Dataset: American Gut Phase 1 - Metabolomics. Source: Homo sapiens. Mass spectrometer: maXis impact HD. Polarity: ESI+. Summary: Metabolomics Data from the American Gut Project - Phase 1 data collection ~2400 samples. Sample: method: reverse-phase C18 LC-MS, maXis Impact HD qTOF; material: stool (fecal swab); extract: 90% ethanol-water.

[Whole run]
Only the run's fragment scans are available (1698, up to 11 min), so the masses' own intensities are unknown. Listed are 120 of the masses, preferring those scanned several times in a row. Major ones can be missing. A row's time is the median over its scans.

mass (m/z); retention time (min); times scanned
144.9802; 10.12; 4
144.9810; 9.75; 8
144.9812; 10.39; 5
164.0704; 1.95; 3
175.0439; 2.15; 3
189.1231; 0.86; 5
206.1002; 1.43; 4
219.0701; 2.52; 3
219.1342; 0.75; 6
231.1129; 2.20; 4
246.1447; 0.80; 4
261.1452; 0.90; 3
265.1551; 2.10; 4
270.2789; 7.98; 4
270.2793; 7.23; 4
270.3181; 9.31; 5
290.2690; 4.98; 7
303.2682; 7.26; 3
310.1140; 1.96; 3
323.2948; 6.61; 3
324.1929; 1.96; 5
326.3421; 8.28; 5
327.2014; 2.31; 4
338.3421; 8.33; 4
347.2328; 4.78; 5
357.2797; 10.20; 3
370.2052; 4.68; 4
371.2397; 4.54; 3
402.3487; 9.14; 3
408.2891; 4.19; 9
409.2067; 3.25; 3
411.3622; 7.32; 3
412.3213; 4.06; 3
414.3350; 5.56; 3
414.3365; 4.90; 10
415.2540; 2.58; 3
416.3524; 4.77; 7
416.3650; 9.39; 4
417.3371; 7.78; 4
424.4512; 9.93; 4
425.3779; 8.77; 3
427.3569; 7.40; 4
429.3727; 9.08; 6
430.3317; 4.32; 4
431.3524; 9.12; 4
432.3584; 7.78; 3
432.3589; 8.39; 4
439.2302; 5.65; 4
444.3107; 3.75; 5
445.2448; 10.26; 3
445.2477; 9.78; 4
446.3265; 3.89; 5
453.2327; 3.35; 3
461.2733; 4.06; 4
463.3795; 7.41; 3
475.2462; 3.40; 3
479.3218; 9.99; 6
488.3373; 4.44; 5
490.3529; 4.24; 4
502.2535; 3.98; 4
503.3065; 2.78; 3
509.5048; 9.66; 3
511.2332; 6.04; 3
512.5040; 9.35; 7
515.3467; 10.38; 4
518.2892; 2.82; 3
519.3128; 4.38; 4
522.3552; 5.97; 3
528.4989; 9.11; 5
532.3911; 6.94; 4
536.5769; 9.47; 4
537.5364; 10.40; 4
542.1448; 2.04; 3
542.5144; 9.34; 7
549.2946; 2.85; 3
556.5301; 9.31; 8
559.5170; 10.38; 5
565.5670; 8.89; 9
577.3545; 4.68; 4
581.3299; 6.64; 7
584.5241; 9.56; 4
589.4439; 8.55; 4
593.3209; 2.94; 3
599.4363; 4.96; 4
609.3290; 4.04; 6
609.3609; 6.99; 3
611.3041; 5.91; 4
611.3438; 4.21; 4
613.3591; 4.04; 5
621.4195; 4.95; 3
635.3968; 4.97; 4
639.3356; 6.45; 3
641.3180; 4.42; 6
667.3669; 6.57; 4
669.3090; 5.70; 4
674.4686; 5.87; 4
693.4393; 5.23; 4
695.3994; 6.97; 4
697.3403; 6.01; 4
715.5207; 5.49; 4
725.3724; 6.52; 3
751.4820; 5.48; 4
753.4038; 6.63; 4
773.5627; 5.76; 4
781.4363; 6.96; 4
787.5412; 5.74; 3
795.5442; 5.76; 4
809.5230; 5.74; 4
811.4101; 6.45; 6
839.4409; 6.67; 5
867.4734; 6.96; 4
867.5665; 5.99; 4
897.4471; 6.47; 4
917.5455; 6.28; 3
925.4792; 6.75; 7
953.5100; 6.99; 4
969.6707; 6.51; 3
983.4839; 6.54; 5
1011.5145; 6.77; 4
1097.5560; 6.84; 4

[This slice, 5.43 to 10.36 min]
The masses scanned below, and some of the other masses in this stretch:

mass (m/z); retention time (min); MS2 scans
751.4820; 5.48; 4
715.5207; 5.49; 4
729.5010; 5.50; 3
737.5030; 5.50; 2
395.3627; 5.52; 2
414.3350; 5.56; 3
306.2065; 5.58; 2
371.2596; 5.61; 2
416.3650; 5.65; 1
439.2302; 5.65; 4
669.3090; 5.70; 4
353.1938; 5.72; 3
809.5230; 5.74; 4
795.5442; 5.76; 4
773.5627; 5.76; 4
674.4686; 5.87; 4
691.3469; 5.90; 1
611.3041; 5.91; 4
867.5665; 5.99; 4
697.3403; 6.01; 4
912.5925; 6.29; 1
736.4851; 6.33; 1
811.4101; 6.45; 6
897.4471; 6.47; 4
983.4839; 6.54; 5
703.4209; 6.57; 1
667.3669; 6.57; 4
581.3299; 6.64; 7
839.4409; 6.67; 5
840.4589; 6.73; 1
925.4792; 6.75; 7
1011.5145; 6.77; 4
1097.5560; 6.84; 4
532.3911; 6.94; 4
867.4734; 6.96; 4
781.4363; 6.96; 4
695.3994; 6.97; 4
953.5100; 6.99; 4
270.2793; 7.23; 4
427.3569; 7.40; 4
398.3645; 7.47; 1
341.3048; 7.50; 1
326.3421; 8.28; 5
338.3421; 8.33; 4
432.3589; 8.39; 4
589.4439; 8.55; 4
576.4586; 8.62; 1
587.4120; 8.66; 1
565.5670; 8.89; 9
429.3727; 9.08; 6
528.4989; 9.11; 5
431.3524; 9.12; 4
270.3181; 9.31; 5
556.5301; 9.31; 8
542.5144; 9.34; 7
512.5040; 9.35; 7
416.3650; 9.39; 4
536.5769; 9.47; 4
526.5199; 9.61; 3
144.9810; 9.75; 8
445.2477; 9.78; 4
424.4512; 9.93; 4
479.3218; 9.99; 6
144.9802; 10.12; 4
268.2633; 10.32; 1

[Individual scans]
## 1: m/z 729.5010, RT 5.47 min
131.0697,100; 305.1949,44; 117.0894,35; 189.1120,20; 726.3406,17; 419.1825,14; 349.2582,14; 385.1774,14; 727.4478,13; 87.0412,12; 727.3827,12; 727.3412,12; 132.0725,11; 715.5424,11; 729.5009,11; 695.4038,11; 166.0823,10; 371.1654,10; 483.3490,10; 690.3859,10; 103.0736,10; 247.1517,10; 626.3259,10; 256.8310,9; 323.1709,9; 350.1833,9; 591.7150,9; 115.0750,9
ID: Tentative composition C36H73O14+. Confidence 0.63.
Chance of each structure for C36H72O14 [M+H]+:
  20% CC(O)COC(C)COC(C)COC(C)COC(C)COC(C)COC(C)COC(C)COC(C)COC(C)COC(C)COCCC(=O)O
  80% not listed
Annotated peaks:
  115.0750 C6H11O2+
  131.0697 C6H11O3+
  189.1120 C9H17O4+
  305.1949 C15H29O6+
  323.1709 C14H27O8+
  349.2582 C18H37O6+
  483.3490 C24H51O9+
  729.5009 C36H73O14+ (precursor)

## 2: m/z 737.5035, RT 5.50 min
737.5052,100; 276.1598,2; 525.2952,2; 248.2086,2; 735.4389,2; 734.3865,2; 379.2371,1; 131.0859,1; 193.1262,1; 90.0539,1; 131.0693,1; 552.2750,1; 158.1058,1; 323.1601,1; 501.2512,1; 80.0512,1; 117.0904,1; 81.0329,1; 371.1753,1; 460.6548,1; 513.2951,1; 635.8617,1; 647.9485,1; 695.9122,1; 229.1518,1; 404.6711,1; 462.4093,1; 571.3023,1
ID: The ion is C36H74NaO13+. Another ion of the same compound would help confirm this.

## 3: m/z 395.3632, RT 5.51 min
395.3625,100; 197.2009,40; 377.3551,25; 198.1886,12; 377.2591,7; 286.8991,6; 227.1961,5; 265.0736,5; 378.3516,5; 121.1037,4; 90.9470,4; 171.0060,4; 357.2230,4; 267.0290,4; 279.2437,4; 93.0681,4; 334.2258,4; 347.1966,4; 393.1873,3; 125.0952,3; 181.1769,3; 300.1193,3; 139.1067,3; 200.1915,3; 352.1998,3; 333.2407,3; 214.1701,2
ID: Tentative composition C24H47N2O2+.

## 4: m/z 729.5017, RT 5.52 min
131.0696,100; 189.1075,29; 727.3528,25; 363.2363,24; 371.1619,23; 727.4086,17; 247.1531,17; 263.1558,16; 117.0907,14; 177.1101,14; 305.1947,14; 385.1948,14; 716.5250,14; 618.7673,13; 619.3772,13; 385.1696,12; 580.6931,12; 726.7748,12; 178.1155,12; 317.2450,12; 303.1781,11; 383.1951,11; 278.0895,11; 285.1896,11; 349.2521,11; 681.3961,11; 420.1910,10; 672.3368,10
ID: Tentative composition C36H73O14+.

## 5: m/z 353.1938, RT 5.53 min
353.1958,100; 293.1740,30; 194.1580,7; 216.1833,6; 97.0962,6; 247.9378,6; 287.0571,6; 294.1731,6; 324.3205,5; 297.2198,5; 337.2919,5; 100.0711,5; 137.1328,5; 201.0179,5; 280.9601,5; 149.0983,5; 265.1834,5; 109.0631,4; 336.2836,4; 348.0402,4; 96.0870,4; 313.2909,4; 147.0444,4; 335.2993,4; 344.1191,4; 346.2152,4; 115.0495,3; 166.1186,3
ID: Low-mass fragments fit 137.1328 C10H17+, 115.0495 C4H7N2O2+.

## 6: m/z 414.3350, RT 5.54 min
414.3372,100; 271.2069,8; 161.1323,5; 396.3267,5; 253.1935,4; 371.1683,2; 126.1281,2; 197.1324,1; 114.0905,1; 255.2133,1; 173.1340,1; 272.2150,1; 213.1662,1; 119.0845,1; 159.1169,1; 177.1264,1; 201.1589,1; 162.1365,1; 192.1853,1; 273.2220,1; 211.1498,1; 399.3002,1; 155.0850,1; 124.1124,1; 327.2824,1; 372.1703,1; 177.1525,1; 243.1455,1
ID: The ion is C27H44NO2+. Confidence 1.00. Class: Steroids and steroid derivatives.
Annotated peaks:
  114.0905 C6H12NO+
  119.0845 C9H11+
  124.1124 C8H14N+
  126.1281 C8H16N+
  155.0850 C12H11+
  159.1169 C12H15+
  161.1323 C12H17+
  177.1264 C12H17O+
  197.1324 C15H17+
  253.1935 C19H25+ loss of C8H19NO2
  273.2220 C19H29O+ loss of C8H15NO
  396.3267 C27H42NO+ loss of H2O
  414.3372 C27H44NO2+ (precursor)

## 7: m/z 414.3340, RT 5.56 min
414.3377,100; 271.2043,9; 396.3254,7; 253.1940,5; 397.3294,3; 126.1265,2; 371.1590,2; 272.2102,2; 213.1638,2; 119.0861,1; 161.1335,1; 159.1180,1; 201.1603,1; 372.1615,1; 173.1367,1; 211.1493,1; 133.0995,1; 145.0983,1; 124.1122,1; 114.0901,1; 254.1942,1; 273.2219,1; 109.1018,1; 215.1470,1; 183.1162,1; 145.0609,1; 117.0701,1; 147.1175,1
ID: The ion is C27H44NO2+. This scan alone may not settle the call. Confidence 0.94.
Chance of each structure for C27H43NO2 [M+H]+:
  20% Rubijervine, CC1CCC2C(C)C3C(CC4C5CC=C6CC(O)CCC6(C)C5CC(O)C43C)N2C1
  7% CC1CCC2(NC1)OC1CC3C4C=CC5CC(O)CCC5(C)C4CCC3(C)C1C2C
  5% Solasodine, CC1CCC2(NC1)OC1CC3C4CC=C5CC(O)CCC5(C)C4CCC3(C)C1C2C
  68% not listed
Annotated peaks:
  109.1018 C8H13+
  117.0701 C9H9+
  119.0861 C9H11+
  124.1122 C8H14N+
  126.1265 C8H16N+
  147.1175 C11H15+
  183.1162 C14H15+
  213.1638 C16H21+
  253.1940 C19H25+ loss of C8H19NO2
  271.2043 C19H27O+ loss of C8H17NO
  273.2219 C19H29O+ loss of C8H15NO
  396.3254 C27H42NO+ loss of H2O
  414.3377 C27H44NO2+ (precursor)

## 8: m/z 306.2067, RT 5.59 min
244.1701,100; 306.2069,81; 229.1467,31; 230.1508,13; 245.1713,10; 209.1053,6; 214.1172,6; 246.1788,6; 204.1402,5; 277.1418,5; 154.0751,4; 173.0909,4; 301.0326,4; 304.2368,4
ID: C18H28NO3+; most likely C18H27NO3 as [M+H]+. No structure assigned. Confidence 0.78.
Annotated peaks:
  229.1467 C15H19NO+•
  244.1701 C16H22NO+ loss of C2H6O2
  306.2069 C18H28NO3+ (precursor)

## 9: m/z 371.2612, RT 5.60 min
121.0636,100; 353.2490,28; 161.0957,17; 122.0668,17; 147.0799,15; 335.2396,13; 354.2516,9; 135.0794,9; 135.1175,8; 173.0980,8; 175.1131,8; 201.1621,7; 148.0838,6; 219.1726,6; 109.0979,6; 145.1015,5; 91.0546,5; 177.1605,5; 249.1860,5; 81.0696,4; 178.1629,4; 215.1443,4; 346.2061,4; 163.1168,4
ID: [M+H]+ of C24H34O3; best candidate, uncertain: 3-Oxochola-1,4-dien-24-oic Acid, CC(CCC(=O)O)C1CCC2C3CCC4=CC(=O)C=CC4(C)C3CCC12C. Confidence 0.61. Class: Steroids and steroid derivatives.
Chance of each structure for C24H34O3 [M+H]+:
  61% 3-Oxochola-1,4-dien-24-oic Acid, CC(CCC(=O)O)C1CCC2C3CCC4=CC(=O)C=CC4(C)C3CCC12C
  39% not listed
Annotated peaks:
  81.0696 C6H9+
  91.0546 C7H7+
  121.0636 C8H9O+
  135.0794 C9H11O+
  135.1175 C10H15+
  145.1015 C11H13+
  147.0799 C10H11O+
  161.0957 C11H13O+
  219.1726 C15H23O+ loss of C9H12O2
  353.2490 C24H33O2+ loss of H2O

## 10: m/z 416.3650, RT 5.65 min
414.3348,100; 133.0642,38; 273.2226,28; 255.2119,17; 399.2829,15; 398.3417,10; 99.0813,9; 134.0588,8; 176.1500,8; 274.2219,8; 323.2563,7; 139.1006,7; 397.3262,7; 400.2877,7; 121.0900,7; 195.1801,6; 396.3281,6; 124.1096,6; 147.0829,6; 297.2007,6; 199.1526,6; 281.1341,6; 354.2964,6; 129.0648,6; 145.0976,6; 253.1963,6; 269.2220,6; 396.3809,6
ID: Low-mass fragments fit 129.0648 C5H9N2O2+, 99.0813 C6H11O+.

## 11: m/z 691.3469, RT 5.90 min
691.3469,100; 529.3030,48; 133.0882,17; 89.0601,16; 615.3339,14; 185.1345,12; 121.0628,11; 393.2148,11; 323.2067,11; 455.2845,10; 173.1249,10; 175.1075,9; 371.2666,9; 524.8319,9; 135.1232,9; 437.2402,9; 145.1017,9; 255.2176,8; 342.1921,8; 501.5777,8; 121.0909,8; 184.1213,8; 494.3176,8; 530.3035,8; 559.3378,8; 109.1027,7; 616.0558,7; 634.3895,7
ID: Low-mass fragments fit 145.1017 C11H13+, 89.0601 C4H9O2+. Possible markers: 89.0601 (polyethylene glycol unit).

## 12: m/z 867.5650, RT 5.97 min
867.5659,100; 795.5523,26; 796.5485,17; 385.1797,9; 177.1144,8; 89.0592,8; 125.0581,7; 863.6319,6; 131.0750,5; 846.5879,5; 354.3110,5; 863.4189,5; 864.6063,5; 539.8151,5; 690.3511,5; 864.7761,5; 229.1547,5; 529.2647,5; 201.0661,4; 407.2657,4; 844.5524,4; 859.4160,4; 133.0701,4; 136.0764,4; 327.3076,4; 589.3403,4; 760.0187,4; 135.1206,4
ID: Low-mass fragments fit 136.0764 C8H10NO+, 89.0592 C4H9O2+. Possible markers: 136.0764 (tyrosine immonium), 89.0592 (polyethylene glycol unit).

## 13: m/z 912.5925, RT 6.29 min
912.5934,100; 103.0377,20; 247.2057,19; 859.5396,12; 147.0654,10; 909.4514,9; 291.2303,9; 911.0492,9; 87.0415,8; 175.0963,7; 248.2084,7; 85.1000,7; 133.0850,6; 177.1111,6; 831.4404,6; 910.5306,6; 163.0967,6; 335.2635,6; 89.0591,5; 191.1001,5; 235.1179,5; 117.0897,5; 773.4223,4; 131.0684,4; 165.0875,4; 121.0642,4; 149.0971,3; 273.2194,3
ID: Low-mass fragments fit 89.0591 C4H9O2+, 85.1000 C6H13+. Possible markers: 89.0591 (polyethylene glycol unit).

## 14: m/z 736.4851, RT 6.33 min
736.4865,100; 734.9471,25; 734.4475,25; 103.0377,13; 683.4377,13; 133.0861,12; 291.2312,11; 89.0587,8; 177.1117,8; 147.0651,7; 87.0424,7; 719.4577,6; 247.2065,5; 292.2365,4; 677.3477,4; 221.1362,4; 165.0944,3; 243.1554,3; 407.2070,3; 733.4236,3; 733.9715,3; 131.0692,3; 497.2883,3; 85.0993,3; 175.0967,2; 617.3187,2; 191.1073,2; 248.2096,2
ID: C37H70NO13+; most likely C37H66O13 as [M+NH4]+. No structure assigned.

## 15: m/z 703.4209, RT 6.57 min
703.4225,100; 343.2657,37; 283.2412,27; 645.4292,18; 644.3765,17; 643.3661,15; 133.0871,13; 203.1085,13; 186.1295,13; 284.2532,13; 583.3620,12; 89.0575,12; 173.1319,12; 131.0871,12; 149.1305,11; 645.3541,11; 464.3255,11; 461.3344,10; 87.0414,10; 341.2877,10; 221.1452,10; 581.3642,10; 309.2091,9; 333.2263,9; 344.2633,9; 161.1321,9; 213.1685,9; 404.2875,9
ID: Low-mass fragments fit 173.1319 C13H17+, 161.1321 C12H17+.

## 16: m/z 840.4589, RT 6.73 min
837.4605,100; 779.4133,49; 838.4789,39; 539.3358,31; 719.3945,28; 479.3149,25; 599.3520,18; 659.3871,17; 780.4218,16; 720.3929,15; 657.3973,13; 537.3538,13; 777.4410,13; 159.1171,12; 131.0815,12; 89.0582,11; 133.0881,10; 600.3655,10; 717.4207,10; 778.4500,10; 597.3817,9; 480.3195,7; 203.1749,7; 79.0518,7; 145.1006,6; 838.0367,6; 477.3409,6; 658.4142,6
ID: Low-mass fragments fit 159.1171 C12H15+, 145.1006 C11H13+.

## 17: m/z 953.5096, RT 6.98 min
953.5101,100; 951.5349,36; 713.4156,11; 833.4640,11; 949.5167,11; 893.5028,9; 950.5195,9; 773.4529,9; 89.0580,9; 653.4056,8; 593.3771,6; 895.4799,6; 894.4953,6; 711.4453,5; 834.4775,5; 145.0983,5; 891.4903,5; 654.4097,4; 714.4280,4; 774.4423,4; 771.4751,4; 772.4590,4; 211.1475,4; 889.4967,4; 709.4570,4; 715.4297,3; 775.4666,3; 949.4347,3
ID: Tentative composition C47H78NaO18+. This scan alone may not settle the call.

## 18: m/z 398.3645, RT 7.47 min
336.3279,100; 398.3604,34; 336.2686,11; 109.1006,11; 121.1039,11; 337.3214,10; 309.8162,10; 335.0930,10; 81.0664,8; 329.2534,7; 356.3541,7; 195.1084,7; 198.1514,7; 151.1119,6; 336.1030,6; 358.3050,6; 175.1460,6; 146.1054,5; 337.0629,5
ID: Tentative composition C24H48NO3+. This scan alone may not settle the call.

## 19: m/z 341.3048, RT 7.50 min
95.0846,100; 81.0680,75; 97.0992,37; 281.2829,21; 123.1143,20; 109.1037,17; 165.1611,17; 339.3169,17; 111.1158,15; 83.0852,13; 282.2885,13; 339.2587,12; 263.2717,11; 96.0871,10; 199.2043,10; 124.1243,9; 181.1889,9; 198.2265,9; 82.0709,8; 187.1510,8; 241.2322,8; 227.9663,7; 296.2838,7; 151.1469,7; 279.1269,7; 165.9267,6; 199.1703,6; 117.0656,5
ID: The ion is C21H41O3+. This scan alone may not settle the call. Much of the strong signal is not assigned to this ion.

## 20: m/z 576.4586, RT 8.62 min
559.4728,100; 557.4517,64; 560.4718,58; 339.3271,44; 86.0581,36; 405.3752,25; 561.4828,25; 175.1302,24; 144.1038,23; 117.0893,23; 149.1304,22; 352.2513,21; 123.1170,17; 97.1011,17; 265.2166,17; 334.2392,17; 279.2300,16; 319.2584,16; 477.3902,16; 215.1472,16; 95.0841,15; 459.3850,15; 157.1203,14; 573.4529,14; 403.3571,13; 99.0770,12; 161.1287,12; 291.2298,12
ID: Low-mass fragments fit 123.1170 C9H15+, 97.1011 C7H13+.

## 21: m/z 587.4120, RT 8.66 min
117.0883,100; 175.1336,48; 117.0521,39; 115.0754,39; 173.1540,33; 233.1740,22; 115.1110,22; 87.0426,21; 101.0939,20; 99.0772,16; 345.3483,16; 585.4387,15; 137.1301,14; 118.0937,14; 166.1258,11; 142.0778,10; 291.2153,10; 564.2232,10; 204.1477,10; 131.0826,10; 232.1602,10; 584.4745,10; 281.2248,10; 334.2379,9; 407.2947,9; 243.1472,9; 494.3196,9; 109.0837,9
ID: Low-mass fragments fit 173.1540 C10H21O2+, 115.0754 C6H11O2+.

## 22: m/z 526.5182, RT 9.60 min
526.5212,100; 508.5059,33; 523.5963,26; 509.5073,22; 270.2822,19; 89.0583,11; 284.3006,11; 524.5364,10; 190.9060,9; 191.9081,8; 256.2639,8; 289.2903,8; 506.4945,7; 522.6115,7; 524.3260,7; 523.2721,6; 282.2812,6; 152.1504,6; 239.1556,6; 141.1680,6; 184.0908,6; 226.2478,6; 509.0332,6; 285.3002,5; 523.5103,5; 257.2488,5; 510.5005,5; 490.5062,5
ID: Tentative composition C33H68NO3+.

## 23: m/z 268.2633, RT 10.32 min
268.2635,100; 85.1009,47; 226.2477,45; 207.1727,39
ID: The ion is C17H34NO+.

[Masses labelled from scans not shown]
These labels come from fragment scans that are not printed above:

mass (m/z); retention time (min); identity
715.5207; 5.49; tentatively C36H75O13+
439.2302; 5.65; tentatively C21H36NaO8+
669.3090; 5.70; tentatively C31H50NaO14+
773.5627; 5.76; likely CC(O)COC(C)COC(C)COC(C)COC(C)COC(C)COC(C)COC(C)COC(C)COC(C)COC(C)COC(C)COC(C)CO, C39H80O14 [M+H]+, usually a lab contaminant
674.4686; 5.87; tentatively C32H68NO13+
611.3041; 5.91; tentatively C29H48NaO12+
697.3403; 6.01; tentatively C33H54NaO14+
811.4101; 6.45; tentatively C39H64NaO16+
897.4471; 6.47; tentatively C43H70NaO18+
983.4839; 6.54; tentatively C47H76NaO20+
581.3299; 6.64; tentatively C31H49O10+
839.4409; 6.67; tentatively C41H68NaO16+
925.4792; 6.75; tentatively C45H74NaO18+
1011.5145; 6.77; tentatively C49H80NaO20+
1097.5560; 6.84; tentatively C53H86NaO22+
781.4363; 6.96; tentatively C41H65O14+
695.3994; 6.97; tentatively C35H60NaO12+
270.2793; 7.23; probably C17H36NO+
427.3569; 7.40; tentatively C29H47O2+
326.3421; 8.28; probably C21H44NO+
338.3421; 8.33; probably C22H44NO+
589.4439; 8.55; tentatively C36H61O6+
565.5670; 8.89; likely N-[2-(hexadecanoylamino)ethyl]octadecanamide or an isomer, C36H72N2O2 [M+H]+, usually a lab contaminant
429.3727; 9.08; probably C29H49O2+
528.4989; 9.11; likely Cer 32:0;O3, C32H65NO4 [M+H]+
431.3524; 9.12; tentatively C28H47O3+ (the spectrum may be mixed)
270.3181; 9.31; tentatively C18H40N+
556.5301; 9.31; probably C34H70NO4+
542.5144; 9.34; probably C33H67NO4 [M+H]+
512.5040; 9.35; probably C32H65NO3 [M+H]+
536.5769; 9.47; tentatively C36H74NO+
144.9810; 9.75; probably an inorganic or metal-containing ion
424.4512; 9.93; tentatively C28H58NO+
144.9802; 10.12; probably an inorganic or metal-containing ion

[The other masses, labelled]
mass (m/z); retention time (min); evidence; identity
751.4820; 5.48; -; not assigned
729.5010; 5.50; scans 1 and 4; tentatively C36H73O14+
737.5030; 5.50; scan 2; probably C36H74NaO13+
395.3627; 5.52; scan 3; tentatively C24H47N2O2+
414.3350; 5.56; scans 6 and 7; C27H44NO2+
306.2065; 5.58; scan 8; probably C18H27NO3 [M+H]+
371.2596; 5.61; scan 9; tentatively 3-Oxochola-1,4-dien-24-oic Acid, C24H34O3 [M+H]+
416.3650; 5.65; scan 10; not assigned
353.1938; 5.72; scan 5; not assigned
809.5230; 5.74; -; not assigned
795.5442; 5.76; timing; probably [M+Na]+ of the molecule that gives 773.5627 (C39H80O14), usually a lab contaminant
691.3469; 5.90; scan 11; not assigned
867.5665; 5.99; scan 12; not assigned
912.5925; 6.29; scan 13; not assigned
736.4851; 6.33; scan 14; probably C37H66O13 [M+NH4]+
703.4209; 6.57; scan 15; not assigned
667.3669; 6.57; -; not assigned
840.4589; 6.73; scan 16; not assigned
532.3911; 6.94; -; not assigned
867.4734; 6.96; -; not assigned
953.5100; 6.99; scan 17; tentatively C47H78NaO18+
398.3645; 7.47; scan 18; tentatively C24H48NO3+
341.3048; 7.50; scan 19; probably C21H41O3+ (the spectrum may be mixed)
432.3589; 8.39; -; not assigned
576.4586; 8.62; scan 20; not assigned
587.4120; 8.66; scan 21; not assigned
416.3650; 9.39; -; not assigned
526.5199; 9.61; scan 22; tentatively C33H68NO3+
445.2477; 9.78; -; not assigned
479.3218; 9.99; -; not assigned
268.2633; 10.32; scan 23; probably C17H34NO+

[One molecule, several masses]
- At 5.76 min, 2 masses probably come from one molecule, likely CC(O)COC(C)COC(C)COC(C)COC(C)COC(C)COC(C)COC(C)COC(C)COC(C)COC(C)COC(C)COC(C)CO (C39H80O14), usually a lab contaminant: 773.5627 [M+H]+ and 795.5442 [M+Na]+.